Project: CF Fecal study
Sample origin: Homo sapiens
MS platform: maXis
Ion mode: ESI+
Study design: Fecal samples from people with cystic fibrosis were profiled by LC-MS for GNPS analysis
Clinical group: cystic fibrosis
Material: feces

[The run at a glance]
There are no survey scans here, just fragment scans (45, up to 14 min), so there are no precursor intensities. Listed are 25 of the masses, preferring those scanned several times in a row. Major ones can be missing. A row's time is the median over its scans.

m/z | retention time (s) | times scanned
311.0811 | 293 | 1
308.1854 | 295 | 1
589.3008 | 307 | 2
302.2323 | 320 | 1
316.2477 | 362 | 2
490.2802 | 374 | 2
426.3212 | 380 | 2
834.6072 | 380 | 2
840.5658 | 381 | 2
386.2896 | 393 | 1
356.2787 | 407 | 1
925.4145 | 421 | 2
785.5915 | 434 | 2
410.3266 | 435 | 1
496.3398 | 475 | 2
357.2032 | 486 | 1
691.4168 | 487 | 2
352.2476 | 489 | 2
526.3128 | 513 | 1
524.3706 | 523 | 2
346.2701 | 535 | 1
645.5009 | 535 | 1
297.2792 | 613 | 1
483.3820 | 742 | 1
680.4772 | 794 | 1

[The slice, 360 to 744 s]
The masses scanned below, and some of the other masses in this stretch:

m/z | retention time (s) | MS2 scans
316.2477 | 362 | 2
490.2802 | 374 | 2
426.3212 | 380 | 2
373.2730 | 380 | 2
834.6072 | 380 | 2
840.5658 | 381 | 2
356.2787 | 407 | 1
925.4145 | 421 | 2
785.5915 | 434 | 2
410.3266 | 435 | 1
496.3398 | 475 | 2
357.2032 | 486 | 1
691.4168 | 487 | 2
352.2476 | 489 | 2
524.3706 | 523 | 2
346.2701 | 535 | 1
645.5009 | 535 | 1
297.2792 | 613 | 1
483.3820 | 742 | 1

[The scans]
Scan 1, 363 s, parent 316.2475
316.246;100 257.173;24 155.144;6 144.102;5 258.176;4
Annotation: The ion is C17H34NO4+. Confidence 0.99. Likely class: Fatty Acyls.
Peak formulas, by exact mass: m/z 144.102 C7H14NO2+ | m/z 257.173 C14H25O4+ (C3H9N lost) | m/z 316.246 precursor

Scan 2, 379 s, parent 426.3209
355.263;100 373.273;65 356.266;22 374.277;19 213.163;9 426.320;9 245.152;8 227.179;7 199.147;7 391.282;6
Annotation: cholic acid, C24H40O5, [M+NH4]+, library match (level 2). SMILES C12CC(O)C3(C)C(C(C)CCC(=O)O)CCC3C1C(O)CC1CC(O)CCC12C.
Peak formulas, by exact mass: m/z 199.147 C15H19+ | m/z 213.163 C16H21+ | m/z 227.179 C17H23+ | m/z 355.263 C24H35O2+ | m/z 373.273 C24H37O3+ (2 H2O + NH3 lost) | m/z 391.282 C24H39O4+ (H2O + NH3 lost) | m/z 426.320 precursor

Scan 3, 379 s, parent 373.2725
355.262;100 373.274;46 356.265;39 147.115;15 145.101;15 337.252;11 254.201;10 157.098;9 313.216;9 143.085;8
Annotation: Appears at about the same time as scan 2, and together they fit one molecule, C24H40O5, as [M+NH4]+ there and [M+H-2H2O]+ here. So this ion is probably C24H37O3+.
Peak formulas, by exact mass: m/z 143.085 C11H11+ | m/z 145.101 C11H13+ | m/z 313.216 C21H29O2+ (C3H8O lost) | m/z 337.252 C24H33O+ (2 H2O lost) | m/z 355.262 C24H35O2+ (H2O lost)

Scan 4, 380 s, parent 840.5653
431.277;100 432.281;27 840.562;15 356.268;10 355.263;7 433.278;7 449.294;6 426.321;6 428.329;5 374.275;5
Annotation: Best ion formula, uncertain: C48H80NaO10+. The selected precursor is its M+1 isotope peak. Confidence 0.71.

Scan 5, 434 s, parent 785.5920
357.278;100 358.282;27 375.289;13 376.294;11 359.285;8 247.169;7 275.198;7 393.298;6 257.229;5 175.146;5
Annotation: Likely ChenoDeoxyCholic acid, CC(CCC(=O)O)C1CCC2C3C(O)CC4CC(O)CCC4(C)C3CCC12C or a close isomer (C24H40O4, [2M+H]+). Confidence 0.79. Likely class: Steroids and steroid derivatives. This ion alone may not settle the call.
Peak formulas, by exact mass: m/z 247.169 C16H23O2+ | m/z 357.278 C24H37O2+ | m/z 375.289 C24H39O3+ | m/z 393.298 C24H41O4+

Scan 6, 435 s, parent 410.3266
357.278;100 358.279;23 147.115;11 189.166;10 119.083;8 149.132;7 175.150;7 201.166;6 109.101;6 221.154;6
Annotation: Elutes with scan 5, and together they fit one molecule, C24H40O4, as [2M+H]+ there and [M+NH4]+ here. Likely ChenoDeoxyCholic acid, CC(CCC(=O)O)C1CCC2C3C(O)CC4CC(O)CCC4(C)C3CCC12C or a close isomer (C24H40O4, [M+NH4]+). Confidence 0.81.
Peak formulas, by exact mass: m/z 109.101 C8H13+ | m/z 149.132 C11H17+ | m/z 221.154 C14H21O2+ | m/z 357.278 C24H37O2+ (2 H2O + NH3 lost)

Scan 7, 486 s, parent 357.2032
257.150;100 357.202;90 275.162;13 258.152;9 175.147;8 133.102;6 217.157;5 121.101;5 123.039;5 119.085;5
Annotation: Likely formula C20H30O4 ([M+Na]+, ion C20H30NaO4+). Confidence 0.80.
Ranked candidates for C20H30O4 [M+Na]+: 11% Crispanone, CC=C(C)C(=O)OC1C=C(C)CCC2(O)C(C(C)C)CC(=O)C12C | 9% Lapidine, CC=C(C)C(=O)OC1CC(C)=CC(=O)C2(C)CCC(O)(C(C)C)C12 | 6% CC=C(C)C(=O)OC1C=C(C)CCC2(O)C(C(C)C)C(=O)CC12C | 74% none of these
Peak formulas, by exact mass: m/z 119.085 C9H11+ | m/z 121.101 C9H13+ | m/z 133.102 C10H13+ | m/z 257.150 C15H22NaO2+ | m/z 275.162 C15H24NaO3+ (C5H6O lost) | m/z 357.202 precursor

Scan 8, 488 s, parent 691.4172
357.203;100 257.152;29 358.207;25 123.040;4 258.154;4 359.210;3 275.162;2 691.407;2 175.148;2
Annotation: Appears at about the same time as scan 7, and the two masses fit one molecule, C20H30O4, as [M+Na]+ there and [2M+Na]+ here. That would make the ion C40H60NaO8+.
Peak formulas, by exact mass: m/z 257.152 C15H22NaO2+

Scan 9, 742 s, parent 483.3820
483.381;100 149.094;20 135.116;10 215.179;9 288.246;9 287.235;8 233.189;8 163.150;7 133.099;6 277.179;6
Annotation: Best ion formula, uncertain: C32H51O3+. Confidence 0.85.
Peak formulas, by exact mass: m/z 135.116 C10H15+ | m/z 215.179 C16H23+ | m/z 233.189 C16H25O+ | m/z 277.179 C17H25O3+ | m/z 287.235 C20H31O+ | m/z 288.246 C20H32O+• | m/z 483.381 precursor

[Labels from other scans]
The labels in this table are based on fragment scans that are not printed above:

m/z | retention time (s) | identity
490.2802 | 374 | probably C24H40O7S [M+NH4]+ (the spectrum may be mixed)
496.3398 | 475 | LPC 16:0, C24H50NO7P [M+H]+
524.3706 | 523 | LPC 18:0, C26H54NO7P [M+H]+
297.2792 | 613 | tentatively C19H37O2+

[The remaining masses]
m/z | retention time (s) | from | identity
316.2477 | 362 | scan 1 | C17H34NO4+
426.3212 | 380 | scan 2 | putatively cholic acid, C24H40O5 [M+NH4]+
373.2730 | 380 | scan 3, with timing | probably [M+H-2H2O]+ of the molecule that gives 426.3212 (putatively cholic acid)
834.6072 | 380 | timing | probably [2M+NH4]+ of the molecule that gives 426.3212 (putatively cholic acid)
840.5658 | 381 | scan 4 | perhaps an isotope peak of C48H80NaO10+
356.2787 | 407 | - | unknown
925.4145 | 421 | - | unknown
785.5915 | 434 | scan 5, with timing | probably [2M+H]+ of the molecule that gives 410.3266 (likely ChenoDeoxyCholic acid or an isomer)
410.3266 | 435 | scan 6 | likely ChenoDeoxyCholic acid or an isomer, C24H40O4 [M+NH4]+
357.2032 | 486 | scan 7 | probably C20H30O4 [M+Na]+
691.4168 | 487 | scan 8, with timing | probably [2M+Na]+ of the molecule that gives 357.2032 (C20H30O4)
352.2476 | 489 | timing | probably [M+NH4]+ of the molecule that gives 357.2032 (C20H30O4)
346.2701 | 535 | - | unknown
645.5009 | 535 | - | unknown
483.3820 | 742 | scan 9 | tentatively C32H51O3+

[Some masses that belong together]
- At 380 s, 3 masses probably come from one molecule, putatively cholic acid (C24H40O5): 426.3212 [M+NH4]+, 373.2730 [M+H-2H2O]+ and 834.6072 [2M+NH4]+.
- At 435 s, 2 masses probably come from one molecule, likely ChenoDeoxyCholic acid or an isomer (C24H40O4): 410.3266 [M+NH4]+ and 785.5915 [2M+H]+.
- At 486 s, 3 masses probably come from one molecule, C20H30O4: 357.2032 [M+Na]+, 352.2476 [M+NH4]+ and 691.4168 [2M+Na]+.